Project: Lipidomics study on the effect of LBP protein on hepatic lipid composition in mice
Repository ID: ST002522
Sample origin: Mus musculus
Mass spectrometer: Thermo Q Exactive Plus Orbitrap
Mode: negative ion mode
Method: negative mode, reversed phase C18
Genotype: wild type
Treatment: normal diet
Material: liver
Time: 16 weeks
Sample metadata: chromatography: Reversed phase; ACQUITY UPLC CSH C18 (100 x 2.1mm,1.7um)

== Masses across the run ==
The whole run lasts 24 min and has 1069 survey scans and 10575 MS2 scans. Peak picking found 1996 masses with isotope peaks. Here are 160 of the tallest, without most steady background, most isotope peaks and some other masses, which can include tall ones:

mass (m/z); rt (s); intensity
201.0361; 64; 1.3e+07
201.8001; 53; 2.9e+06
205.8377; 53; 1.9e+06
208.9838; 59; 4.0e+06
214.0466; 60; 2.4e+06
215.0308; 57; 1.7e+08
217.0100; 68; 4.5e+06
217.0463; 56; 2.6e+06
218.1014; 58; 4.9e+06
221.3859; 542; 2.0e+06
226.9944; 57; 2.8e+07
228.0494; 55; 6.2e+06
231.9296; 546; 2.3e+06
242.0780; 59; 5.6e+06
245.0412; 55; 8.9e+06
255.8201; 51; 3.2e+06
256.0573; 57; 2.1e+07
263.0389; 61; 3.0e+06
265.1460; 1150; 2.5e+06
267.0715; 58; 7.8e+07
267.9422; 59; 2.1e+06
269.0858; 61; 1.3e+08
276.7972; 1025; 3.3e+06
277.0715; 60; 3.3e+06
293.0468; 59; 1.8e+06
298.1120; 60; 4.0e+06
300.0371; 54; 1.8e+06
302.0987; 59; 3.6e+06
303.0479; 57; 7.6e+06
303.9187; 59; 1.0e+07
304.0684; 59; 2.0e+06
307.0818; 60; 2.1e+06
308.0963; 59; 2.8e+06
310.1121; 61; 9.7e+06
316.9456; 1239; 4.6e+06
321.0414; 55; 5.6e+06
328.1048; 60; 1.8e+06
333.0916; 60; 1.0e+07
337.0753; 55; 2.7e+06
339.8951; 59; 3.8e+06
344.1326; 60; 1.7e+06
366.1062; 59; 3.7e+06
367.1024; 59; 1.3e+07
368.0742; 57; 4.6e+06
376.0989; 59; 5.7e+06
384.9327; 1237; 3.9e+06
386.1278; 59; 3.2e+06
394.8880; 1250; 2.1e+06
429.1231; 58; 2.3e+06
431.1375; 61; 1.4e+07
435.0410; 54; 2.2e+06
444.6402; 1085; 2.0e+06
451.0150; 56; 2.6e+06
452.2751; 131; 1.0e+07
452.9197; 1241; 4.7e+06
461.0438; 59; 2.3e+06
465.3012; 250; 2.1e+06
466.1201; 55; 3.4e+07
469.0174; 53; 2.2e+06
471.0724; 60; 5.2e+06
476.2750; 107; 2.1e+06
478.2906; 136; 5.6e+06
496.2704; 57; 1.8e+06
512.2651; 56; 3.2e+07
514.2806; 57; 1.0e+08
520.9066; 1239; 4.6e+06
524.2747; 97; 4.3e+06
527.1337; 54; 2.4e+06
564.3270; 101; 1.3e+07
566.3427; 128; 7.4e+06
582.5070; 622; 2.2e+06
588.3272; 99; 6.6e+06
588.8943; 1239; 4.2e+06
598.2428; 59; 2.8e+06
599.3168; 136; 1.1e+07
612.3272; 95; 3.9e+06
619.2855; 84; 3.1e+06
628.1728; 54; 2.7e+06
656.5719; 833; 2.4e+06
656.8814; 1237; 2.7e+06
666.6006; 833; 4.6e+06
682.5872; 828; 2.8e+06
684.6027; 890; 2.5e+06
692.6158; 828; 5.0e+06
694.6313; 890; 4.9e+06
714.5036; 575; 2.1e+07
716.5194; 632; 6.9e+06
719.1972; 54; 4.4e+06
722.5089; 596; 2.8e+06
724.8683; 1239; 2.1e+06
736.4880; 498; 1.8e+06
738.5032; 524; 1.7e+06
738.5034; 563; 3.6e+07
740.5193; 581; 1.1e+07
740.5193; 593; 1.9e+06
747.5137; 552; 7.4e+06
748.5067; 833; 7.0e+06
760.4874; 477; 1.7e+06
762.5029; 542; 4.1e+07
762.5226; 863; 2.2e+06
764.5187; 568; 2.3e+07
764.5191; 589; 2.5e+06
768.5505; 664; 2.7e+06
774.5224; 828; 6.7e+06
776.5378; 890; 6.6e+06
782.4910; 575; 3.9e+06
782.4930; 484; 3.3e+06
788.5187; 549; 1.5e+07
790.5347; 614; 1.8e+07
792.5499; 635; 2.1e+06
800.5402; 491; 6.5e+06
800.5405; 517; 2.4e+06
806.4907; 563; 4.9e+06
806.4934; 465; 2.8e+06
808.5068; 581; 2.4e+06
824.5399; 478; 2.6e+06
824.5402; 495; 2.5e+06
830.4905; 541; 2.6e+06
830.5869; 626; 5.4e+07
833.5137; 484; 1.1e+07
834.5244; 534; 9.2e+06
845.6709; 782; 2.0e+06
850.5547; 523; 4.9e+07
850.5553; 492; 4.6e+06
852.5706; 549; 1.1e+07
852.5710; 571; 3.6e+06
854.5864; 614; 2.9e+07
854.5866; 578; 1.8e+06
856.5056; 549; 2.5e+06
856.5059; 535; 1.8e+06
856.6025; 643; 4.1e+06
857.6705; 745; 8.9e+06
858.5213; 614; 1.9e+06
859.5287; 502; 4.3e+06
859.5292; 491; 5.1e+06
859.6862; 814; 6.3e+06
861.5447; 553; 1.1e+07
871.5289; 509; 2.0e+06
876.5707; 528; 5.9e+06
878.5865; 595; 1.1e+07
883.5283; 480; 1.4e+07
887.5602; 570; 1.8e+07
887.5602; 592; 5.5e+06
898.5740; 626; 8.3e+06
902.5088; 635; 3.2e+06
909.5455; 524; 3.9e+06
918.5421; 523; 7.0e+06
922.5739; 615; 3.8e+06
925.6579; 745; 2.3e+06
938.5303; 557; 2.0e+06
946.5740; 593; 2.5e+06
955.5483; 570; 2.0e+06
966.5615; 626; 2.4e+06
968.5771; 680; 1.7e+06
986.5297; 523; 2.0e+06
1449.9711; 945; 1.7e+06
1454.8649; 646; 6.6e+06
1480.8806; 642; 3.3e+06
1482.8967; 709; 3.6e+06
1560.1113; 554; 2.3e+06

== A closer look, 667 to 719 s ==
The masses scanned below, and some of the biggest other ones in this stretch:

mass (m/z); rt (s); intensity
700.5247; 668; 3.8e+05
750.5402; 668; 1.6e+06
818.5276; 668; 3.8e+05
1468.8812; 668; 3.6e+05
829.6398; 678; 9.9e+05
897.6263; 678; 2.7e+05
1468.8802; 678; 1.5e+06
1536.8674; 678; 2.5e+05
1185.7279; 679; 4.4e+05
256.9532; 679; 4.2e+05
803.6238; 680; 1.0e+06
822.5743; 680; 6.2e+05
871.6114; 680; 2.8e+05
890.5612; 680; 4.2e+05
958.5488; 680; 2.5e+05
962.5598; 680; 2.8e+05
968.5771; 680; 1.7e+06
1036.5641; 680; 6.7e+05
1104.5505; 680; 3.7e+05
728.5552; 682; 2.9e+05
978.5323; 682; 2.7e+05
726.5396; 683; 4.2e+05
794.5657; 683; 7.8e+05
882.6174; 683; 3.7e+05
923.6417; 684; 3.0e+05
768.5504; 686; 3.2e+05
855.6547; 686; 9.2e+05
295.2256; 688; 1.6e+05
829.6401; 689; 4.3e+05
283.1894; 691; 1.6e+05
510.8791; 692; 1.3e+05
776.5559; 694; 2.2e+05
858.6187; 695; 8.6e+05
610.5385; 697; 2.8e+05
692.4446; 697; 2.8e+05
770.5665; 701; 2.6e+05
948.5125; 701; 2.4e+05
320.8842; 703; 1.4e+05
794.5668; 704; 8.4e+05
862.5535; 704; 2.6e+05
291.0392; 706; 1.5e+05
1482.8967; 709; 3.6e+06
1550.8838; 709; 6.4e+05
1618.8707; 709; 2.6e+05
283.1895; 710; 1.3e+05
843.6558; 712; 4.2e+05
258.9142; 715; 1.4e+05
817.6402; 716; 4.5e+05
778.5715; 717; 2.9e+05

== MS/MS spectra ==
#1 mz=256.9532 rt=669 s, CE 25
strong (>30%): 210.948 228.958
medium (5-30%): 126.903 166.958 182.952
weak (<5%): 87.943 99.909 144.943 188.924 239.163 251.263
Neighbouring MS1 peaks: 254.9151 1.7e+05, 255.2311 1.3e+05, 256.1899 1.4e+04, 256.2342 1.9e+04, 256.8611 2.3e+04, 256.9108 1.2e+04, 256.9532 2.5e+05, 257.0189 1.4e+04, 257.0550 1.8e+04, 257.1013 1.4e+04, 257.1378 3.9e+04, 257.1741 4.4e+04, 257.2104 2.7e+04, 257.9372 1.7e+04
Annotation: Likely inorganic or metal-containing ion.

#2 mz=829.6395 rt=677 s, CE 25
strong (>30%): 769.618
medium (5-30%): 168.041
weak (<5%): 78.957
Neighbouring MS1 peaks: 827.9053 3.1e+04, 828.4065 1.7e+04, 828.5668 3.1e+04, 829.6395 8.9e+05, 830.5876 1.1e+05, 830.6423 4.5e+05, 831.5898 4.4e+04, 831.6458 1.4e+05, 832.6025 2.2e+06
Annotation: [M+HCOO]- of SM 40:2;O2, C45H89N2O6P.
Peak formulas, by exact mass: 168.041: C4H11NO4P-; 769.618: C44H86N2O6P- loss of C2H4O2

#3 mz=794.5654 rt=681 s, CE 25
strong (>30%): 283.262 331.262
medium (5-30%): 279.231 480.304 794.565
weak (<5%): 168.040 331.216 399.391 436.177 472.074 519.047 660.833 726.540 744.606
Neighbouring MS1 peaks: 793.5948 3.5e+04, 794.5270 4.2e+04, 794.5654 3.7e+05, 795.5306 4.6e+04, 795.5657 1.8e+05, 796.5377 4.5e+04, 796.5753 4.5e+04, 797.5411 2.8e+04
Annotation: A weak lead: PE 40:4, C45H82NO8P, [M-H]-.
Peak formulas, by exact mass: 279.231: C18H31O2-; 283.262: C18H35O2-; 331.262: C22H35O2-; 480.304: C23H47NO7P-; 726.540: C41H77NO7P- loss of C4H4O; 794.565: precursor

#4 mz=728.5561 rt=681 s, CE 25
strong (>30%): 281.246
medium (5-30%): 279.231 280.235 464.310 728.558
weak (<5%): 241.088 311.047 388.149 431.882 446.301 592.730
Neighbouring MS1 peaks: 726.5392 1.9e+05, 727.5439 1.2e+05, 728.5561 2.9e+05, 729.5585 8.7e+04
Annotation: Ion C41H79NO7P-, likely [M-H]- of C41H80NO7P; structure open. Likely class: Glycerophospholipids.
Peak formulas, by exact mass: 279.231: C18H31O2-; 281.246: C18H33O2-; 464.310: C23H47NO6P-; 728.558: precursor

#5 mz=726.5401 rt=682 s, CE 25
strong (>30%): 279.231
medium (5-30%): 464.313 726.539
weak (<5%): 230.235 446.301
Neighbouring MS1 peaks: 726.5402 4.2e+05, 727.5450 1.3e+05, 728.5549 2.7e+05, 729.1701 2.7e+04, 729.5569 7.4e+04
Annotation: Ion C41H77NO7P-, likely [M-H]- of C41H78NO7P; structure open.
Peak formulas, by exact mass: 279.231: C18H31O2-; 726.539: precursor

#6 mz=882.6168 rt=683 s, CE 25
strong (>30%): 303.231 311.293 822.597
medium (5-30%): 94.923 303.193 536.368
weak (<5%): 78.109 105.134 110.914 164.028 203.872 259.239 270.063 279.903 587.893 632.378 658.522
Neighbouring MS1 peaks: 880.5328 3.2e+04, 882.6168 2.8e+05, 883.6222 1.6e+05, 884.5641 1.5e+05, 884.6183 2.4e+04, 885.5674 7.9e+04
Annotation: PC 20:0_20:4, C48H88NO8P, [M+HCOO]-; phosphatidylcholine by its class-specific fragments. Chain lengths come from the fragments; sn-positions and double-bond positions are open.
Peak formulas, by exact mass: 303.193: C19H27O3-; 303.231: C20H31O2-; 311.293: C20H39O2-; 536.368: C27H55NO7P-; 822.597: C47H85NO8P- loss of C2H4O2

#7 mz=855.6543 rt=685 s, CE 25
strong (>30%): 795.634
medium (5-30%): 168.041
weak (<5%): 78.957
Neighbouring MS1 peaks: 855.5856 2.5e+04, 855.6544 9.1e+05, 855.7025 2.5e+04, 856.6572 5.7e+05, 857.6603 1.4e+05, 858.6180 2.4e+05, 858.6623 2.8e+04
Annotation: sphingomyelin; SM 42:3;O2; C47H91N2O6P; [M+HCOO]-.
Peak formulas, by exact mass: 168.041: C4H11NO4P-; 795.634: C46H88N2O6P- loss of C2H4O2

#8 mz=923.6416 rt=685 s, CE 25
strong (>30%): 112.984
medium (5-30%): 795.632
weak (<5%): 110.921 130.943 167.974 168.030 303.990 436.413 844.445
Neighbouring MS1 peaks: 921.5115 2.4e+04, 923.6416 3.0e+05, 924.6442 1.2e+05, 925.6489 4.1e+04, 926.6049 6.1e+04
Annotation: Elutes with scan 7, and the two masses fit one molecule, C47H91N2O6P, as [M+HCOO]- there and [M+HCOO+HCOONa]- here. So this ion is probably C49H93N2NaO10P-.
Peak formulas, by exact mass: 112.984: C2H2NaO4-; 436.413: C28H54NO2-

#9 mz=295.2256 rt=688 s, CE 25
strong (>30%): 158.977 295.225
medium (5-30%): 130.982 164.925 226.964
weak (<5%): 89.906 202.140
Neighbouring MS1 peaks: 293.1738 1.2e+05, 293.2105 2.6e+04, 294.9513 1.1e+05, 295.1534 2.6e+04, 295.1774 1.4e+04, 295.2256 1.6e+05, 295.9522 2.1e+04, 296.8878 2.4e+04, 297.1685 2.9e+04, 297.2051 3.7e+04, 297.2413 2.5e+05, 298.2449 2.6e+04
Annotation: Likely inorganic or metal-containing ion.

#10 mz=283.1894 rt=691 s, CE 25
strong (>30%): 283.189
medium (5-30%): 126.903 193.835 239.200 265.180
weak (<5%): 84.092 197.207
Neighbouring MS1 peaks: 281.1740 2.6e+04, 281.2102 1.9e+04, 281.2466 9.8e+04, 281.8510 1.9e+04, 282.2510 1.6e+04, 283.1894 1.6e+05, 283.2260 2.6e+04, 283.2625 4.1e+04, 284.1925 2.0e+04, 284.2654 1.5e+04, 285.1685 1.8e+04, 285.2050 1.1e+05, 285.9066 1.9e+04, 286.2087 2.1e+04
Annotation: Tentative composition C16H27O4-.

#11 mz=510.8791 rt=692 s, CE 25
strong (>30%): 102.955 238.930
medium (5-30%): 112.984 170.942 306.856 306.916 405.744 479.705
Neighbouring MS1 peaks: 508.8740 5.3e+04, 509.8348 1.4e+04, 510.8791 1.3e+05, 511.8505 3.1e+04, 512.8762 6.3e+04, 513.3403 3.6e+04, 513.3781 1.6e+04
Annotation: Likely inorganic or metal-containing ion.

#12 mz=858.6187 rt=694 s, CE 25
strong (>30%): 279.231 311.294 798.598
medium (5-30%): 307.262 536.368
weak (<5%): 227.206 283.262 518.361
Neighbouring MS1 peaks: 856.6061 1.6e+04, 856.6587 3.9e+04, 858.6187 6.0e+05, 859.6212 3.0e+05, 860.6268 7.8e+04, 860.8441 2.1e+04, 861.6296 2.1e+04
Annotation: phosphatidylcholine; PC 18:2_20:0; C46H88NO8P; [M+HCOO]-. Double-bond positions are not determined.
Peak formulas, by exact mass: 279.231: C18H31O2-; 307.262: C20H35O2-; 311.294: C20H39O2-; 536.368: C27H55NO7P-; 798.598: C45H85NO8P- loss of C2H4O2

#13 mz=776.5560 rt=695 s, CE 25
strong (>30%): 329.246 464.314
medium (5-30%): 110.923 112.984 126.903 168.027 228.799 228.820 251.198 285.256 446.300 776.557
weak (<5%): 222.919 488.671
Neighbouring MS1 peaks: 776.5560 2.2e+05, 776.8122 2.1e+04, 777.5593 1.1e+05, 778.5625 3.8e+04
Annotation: Ion C45H79NO7P-, likely [M-H]- of C45H80NO7P; structure open. Likely class: Glycerophospholipids. A better scan would help confirm this.
Peak formulas, by exact mass: 285.256: C21H33-; 329.246: C22H33O2-; 446.300: C23H45NO5P-; 776.557: precursor

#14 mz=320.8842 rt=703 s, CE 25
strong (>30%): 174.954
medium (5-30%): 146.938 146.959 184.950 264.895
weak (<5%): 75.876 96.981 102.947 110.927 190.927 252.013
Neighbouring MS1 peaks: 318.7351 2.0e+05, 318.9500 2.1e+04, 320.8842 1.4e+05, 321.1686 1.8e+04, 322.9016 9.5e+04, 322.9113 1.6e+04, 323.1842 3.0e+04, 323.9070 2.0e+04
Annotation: Likely inorganic or metal-containing ion.

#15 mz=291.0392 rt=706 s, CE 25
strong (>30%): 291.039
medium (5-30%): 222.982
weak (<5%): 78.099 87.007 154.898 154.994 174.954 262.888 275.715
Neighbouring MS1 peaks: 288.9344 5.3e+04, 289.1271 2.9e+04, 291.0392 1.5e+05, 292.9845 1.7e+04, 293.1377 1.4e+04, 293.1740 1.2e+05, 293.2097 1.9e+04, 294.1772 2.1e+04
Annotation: Likely inorganic or metal-containing ion.

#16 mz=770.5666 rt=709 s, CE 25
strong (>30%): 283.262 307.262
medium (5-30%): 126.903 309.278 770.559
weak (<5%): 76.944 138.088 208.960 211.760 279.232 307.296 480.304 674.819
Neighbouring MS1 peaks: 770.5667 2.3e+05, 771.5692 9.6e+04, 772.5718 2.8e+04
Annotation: Ion C43H81NO8P-, likely [M-H]- of C43H82NO8P; structure open. Likely class: Glycerophospholipids.
Peak formulas, by exact mass: 279.232: C18H31O2-; 283.262: C18H35O2-; 307.262: C20H35O2-; 309.278: C20H37O2-; 770.559: precursor

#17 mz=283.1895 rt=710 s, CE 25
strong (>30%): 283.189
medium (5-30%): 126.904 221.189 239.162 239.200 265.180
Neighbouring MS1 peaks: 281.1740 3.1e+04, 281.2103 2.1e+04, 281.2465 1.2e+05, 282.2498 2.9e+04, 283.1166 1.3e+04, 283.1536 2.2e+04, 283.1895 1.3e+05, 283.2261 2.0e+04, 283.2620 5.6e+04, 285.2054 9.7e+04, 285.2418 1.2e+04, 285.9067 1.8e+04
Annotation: Ion C16H27O4-, likely [M-H]- of C16H28O4; structure open. Likely class: Fatty Acyls.
Peak formulas, by exact mass: 221.189: C15H25O- loss of CH2O3; 239.200: C15H27O2- loss of CO2; 265.180: C16H25O3- loss of H2O; 283.189: precursor

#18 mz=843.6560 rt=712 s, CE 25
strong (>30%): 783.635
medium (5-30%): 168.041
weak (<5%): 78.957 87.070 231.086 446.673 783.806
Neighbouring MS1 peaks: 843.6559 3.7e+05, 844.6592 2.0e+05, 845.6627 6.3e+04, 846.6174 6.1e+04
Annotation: Lipid: SM 41:2;O2 (C46H91N2O6P, [M+HCOO]-). Only the total of carbons and double bonds is known.
Peak formulas, by exact mass: 168.041: C4H11NO4P-; 783.635: C45H88N2O6P- loss of C2H4O2

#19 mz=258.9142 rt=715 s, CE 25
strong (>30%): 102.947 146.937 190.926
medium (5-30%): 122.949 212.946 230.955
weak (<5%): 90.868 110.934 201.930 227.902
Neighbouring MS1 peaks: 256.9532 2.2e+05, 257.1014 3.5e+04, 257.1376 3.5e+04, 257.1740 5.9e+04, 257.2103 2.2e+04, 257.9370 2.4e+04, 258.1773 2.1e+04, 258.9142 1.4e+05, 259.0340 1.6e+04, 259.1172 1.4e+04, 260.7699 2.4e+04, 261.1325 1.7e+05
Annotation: Likely inorganic or metal-containing ion.

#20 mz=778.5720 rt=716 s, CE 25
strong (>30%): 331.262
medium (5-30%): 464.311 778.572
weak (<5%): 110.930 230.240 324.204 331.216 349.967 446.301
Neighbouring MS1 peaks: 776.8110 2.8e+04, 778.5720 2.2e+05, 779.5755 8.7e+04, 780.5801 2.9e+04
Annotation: [M-H]- of PE O-40:5, C45H82NO7P.
Peak formulas, by exact mass: 331.262: C22H35O2-; 446.301: C23H45NO5P-; 464.311: C23H47NO6P-; 778.572: precursor

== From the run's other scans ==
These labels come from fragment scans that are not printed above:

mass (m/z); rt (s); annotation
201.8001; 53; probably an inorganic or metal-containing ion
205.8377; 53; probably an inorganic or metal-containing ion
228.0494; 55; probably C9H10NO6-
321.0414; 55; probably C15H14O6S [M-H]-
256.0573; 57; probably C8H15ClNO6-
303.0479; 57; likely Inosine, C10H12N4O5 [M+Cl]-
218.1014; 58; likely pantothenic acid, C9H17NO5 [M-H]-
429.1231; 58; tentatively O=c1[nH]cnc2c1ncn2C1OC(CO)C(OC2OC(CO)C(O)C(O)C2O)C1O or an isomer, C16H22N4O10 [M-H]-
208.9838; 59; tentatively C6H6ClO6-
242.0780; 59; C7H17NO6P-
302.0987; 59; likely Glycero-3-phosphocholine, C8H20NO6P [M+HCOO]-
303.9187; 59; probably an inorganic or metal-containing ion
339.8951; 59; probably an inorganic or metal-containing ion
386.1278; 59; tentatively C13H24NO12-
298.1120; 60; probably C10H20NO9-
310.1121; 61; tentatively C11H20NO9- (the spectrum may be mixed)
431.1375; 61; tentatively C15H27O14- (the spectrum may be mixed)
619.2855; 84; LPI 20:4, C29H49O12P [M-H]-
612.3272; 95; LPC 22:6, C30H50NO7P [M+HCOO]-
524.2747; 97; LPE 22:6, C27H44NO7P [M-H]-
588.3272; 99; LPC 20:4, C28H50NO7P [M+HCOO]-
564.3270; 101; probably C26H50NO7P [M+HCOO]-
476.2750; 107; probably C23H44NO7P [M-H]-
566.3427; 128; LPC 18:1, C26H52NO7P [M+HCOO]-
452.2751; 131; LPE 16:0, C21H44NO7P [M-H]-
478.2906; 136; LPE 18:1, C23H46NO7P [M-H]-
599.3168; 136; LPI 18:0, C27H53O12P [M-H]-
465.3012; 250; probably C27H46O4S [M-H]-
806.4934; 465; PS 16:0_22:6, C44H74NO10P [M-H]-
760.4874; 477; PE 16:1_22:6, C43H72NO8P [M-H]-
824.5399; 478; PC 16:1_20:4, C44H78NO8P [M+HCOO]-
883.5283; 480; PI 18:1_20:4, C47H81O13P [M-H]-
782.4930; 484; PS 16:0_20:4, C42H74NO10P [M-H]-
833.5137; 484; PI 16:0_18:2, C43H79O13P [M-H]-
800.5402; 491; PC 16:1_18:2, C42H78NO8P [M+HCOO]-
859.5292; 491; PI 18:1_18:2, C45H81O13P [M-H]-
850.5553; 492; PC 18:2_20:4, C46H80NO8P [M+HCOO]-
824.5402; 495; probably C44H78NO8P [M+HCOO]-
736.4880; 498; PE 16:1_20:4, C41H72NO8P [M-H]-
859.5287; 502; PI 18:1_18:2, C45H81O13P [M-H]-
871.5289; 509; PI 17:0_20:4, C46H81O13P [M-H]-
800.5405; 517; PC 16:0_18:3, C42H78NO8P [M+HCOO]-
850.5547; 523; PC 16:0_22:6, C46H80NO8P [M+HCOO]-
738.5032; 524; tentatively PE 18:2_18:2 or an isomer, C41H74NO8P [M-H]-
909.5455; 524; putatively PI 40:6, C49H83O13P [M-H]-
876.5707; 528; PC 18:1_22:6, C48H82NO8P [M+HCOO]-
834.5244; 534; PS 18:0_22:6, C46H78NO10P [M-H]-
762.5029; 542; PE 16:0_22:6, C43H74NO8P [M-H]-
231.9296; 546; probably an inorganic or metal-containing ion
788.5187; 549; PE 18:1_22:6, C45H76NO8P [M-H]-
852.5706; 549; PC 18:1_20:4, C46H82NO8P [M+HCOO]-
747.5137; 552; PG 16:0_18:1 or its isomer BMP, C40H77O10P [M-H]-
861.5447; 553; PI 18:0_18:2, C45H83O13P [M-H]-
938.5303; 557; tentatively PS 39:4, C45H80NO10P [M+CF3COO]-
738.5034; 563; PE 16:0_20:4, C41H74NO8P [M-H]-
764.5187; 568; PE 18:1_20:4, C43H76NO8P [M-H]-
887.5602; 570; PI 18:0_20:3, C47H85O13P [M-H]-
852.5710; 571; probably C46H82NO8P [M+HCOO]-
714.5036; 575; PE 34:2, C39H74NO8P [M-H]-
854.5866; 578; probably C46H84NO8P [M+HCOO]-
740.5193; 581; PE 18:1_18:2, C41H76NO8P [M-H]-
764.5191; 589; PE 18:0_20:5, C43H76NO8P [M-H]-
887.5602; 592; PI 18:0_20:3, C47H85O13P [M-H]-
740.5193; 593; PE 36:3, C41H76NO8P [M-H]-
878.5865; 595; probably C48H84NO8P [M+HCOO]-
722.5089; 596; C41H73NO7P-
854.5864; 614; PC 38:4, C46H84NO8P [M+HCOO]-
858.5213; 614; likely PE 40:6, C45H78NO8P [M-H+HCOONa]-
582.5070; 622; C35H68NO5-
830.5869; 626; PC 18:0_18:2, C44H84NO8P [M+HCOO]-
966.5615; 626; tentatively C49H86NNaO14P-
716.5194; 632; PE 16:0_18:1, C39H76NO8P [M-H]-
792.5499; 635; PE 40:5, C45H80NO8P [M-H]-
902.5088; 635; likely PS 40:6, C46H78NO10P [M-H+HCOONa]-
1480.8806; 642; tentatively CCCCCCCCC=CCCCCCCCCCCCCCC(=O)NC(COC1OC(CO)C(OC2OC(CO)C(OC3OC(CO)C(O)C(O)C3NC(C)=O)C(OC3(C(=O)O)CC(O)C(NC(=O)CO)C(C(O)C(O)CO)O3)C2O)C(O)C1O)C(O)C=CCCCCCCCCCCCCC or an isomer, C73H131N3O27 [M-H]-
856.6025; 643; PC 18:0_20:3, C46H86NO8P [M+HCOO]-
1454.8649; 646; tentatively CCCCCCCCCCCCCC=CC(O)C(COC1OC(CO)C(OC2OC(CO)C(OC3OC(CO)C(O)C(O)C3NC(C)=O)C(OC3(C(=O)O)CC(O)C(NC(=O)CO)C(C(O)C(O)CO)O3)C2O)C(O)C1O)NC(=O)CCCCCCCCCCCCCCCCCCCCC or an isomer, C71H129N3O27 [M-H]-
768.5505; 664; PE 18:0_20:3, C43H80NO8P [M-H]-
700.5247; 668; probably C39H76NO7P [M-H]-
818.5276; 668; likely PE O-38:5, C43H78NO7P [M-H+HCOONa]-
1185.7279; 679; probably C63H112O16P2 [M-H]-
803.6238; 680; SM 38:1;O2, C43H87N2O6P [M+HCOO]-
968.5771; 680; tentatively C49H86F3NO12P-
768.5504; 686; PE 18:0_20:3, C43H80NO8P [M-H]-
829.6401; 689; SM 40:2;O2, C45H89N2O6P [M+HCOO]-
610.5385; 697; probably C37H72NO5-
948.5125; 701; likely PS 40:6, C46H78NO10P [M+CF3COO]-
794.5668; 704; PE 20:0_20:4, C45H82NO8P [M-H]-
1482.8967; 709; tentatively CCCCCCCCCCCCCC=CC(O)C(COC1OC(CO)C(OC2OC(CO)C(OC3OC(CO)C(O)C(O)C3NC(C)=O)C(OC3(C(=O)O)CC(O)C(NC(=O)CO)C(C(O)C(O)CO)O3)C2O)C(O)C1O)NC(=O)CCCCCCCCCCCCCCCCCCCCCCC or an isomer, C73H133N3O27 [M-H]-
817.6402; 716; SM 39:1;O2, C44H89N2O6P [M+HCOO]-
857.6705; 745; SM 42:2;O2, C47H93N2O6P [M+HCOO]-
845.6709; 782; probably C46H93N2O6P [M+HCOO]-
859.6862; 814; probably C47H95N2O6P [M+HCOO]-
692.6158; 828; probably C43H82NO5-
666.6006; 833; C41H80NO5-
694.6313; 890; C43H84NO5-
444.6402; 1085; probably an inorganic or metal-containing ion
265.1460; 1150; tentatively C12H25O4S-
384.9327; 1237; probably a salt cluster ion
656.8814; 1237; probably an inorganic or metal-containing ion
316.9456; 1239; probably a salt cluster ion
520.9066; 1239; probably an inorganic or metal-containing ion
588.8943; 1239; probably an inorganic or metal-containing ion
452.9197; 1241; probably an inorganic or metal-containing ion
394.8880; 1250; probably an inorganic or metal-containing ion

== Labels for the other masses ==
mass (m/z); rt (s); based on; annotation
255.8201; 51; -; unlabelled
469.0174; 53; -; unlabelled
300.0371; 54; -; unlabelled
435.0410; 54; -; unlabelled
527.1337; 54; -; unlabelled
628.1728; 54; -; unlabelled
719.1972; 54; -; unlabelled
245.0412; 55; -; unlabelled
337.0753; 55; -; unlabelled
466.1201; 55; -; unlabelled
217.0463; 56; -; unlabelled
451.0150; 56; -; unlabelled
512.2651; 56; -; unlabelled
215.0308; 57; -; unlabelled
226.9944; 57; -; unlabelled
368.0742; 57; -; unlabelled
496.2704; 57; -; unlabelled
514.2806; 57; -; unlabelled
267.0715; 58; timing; probably [M-H]- of the molecule that gives 303.0479 (likely Inosine)
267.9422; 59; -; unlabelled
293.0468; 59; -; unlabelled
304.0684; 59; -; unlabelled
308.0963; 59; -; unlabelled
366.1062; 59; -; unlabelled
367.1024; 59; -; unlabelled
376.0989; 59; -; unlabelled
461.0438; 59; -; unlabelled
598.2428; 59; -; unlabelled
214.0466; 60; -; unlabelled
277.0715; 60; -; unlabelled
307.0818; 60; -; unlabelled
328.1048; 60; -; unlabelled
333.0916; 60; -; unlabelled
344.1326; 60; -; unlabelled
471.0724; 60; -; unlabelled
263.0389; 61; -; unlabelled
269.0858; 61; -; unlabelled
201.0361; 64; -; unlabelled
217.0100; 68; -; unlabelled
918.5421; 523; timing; probably [M+HCOO+HCOONa]- of the molecule that gives 850.5547 (PC 16:0_22:6)
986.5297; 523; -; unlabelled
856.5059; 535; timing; probably [M+Na-2H]- of the molecule that gives 834.5244 (PS 18:0_22:6)
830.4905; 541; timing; probably [M-H+HCOONa]- of the molecule that gives 762.5029 (PE 16:0_22:6)
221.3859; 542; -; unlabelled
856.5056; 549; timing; probably [M-H+HCOONa]- of the molecule that gives 788.5187 (PE 18:1_22:6)
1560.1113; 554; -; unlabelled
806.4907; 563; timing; probably [M-H+HCOONa]- of the molecule that gives 738.5034 (PE 16:0_20:4)
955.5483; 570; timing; probably [M-H+HCOONa]- of the molecule that gives 887.5602 (PI 18:0_20:3)
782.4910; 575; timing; probably [M-H+HCOONa]- of the molecule that gives 714.5036 (PE 34:2)
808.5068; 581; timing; probably [M-H+HCOONa]- of the molecule that gives 740.5193 (PE 18:1_18:2)
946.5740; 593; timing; probably [M+HCOO+HCOONa]- of the molecule that gives 878.5865 (C48H84NO8P)
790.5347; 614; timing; probably [M-H]- of the molecule that gives 858.5213 (likely PE 40:6)
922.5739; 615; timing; probably [M+HCOO+HCOONa]- of the molecule that gives 854.5864 (PC 38:4)
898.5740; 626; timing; probably [M+HCOO+HCOONa]- of the molecule that gives 830.5869 (PC 18:0_18:2)
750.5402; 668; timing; probably [M-H]- of the molecule that gives 818.5276 (likely PE O-38:5)
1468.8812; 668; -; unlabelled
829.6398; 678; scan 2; SM 40:2;O2, C45H89N2O6P [M+HCOO]-
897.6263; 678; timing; probably [M+HCOO+HCOONa]- of the molecule that gives 829.6398 (SM 40:2;O2)
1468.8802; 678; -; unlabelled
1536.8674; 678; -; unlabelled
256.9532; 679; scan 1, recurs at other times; probably an inorganic or metal-containing ion (perhaps background, or a peak's tail)
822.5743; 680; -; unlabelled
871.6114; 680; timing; probably [M+HCOO+HCOONa]- of the molecule that gives 803.6238 (SM 38:1;O2)
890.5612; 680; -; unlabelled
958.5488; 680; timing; probably [M+Cl]- of the molecule that gives 968.5771 (tentatively C48H85F3NO10P)
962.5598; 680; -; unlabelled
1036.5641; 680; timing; probably [M+HCOO+HCOONa]- of the molecule that gives 968.5771 (tentatively C48H85F3NO10P)
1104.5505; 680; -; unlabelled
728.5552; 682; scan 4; probably C41H80NO7P [M-H]-
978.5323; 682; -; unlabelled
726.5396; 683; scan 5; probably C41H78NO7P [M-H]-
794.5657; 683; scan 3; tentatively PE 40:4, C45H82NO8P [M-H]-
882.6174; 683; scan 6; PC 20:0_20:4, C48H88NO8P [M+HCOO]-
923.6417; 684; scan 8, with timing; probably [M+HCOO+HCOONa]- of the molecule that gives 855.6547 (SM 42:3;O2)
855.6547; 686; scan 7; SM 42:3;O2, C47H91N2O6P [M+HCOO]-
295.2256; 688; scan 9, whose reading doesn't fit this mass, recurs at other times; unlabelled (perhaps background, or a peak's tail)
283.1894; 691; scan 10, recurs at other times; tentatively C16H27O4- (perhaps background, or a peak's tail)
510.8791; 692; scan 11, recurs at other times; probably an inorganic or metal-containing ion (perhaps background, or a peak's tail)
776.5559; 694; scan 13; probably C45H80NO7P [M-H]-
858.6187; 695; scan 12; PC 18:2_20:0, C46H88NO8P [M+HCOO]-
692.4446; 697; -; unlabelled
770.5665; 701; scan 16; probably C43H82NO8P [M-H]-
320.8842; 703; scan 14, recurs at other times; probably an inorganic or metal-containing ion (perhaps background, or a peak's tail)
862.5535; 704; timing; probably [M-H+HCOONa]- of the molecule that gives 794.5668 (PE 20:0_20:4)
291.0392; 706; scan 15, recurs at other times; probably an inorganic or metal-containing ion (perhaps background, or a peak's tail)
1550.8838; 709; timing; probably [M-H+HCOONa]- of the molecule that gives 1482.8967 (C73H133N3O27)
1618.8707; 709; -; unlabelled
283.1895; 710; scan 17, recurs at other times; probably C16H28O4 [M-H]- (perhaps background, or a peak's tail)
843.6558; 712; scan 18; SM 41:2;O2, C46H91N2O6P [M+HCOO]-
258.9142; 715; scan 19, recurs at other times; probably an inorganic or metal-containing ion (perhaps background, or a peak's tail)
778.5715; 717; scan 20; PE O-40:5, C45H82NO7P [M-H]-
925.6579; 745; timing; probably [M+HCOO+HCOONa]- of the molecule that gives 857.6705 (SM 42:2;O2)
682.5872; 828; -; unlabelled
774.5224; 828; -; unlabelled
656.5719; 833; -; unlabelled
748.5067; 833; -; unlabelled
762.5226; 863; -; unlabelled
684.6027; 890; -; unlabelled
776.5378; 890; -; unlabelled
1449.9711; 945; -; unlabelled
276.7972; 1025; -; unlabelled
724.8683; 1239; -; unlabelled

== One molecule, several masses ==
- At 57 s, 2 masses probably come from one molecule, likely Inosine (C10H12N4O5): 303.0479 [M+Cl]- and 267.0715 [M-H]-.
- At 523 s, 2 masses probably come from one molecule, PC 16:0_22:6 (C46H80NO8P): 850.5547 [M+HCOO]- and 918.5421 [M+HCOO+HCOONa]-.
- At 534 s, 2 masses probably come from one molecule, PS 18:0_22:6 (C46H78NO10P): 834.5244 [M-H]- and 856.5059 [M+Na-2H]-.
- At 542 s, 2 masses probably come from one molecule, PE 16:0_22:6 (C43H74NO8P): 762.5029 [M-H]- and 830.4905 [M-H+HCOONa]-.
- At 549 s, 2 masses probably come from one molecule, PE 18:1_22:6 (C45H76NO8P): 788.5187 [M-H]- and 856.5056 [M-H+HCOONa]-.
- At 563 s, 2 masses probably come from one molecule, PE 16:0_20:4 (C41H74NO8P): 738.5034 [M-H]- and 806.4907 [M-H+HCOONa]-.
- At 570 s, 2 masses probably come from one molecule, PI 18:0_20:3 (C47H85O13P): 887.5602 [M-H]- and 955.5483 [M-H+HCOONa]-.
- At 575 s, 2 masses probably come from one molecule, PE 34:2 (C39H74NO8P): 714.5036 [M-H]- and 782.4910 [M-H+HCOONa]-.
- At 581 s, 2 masses probably come from one molecule, PE 18:1_18:2 (C41H76NO8P): 740.5193 [M-H]- and 808.5068 [M-H+HCOONa]-.
- At 595 s, 2 masses probably come from one molecule, C48H84NO8P: 878.5865 [M+HCOO]- and 946.5740 [M+HCOO+HCOONa]-.
- At 614 s, 2 masses probably come from one molecule, PC 38:4 (C46H84NO8P): 854.5864 [M+HCOO]- and 922.5739 [M+HCOO+HCOONa]-.
- At 614 s, 2 masses probably come from one molecule, likely PE 40:6 (C45H78NO8P): 858.5213 [M-H+HCOONa]- and 790.5347 [M-H]-.
- At 626 s, 2 masses probably come from one molecule, PC 18:0_18:2 (C44H84NO8P): 830.5869 [M+HCOO]- and 898.5740 [M+HCOO+HCOONa]-.
- At 668 s, 2 masses probably come from one molecule, likely PE O-38:5 (C43H78NO7P): 818.5276 [M-H+HCOONa]- and 750.5402 [M-H]-.
- At 678 s, 2 masses probably come from one molecule, SM 40:2;O2 (C45H89N2O6P): 829.6398 [M+HCOO]- and 897.6263 [M+HCOO+HCOONa]-.
- At 680 s, 2 masses probably come from one molecule, SM 38:1;O2 (C43H87N2O6P): 803.6238 [M+HCOO]- and 871.6114 [M+HCOO+HCOONa]-.
- At 680 s, 3 masses probably come from one molecule, C48H85F3NO10P: 968.5771 [M+HCOO]-, 958.5488 [M+Cl]- and 1036.5641 [M+HCOO+HCOONa]-.
- At 686 s, 2 masses probably come from one molecule, SM 42:3;O2 (C47H91N2O6P): 855.6547 [M+HCOO]- and 923.6417 [M+HCOO+HCOONa]-.
- At 704 s, 2 masses probably come from one molecule, PE 20:0_20:4 (C45H82NO8P): 794.5668 [M-H]- and 862.5535 [M-H+HCOONa]-.
- At 709 s, 2 masses probably come from one molecule, tentatively CCCCCCCCCCCCCC=CC(O)C(COC1OC(CO)C(OC2OC(CO)C(OC3OC(CO)C(O)C(O)C3NC(C)=O)C(OC3(C(=O)O)CC(O)C(NC(=O)CO)C(C(O)C(O)CO)O3)C2O)C(O)C1O)NC(=O)CCCCCCCCCCCCCCCCCCCCCCC or an isomer (C73H133N3O27): 1482.8967 [M-H]- and 1550.8838 [M-H+HCOONa]-.
- At 745 s, 2 masses probably come from one molecule, SM 42:2;O2 (C47H93N2O6P): 857.6705 [M+HCOO]- and 925.6579 [M+HCOO+HCOONa]-.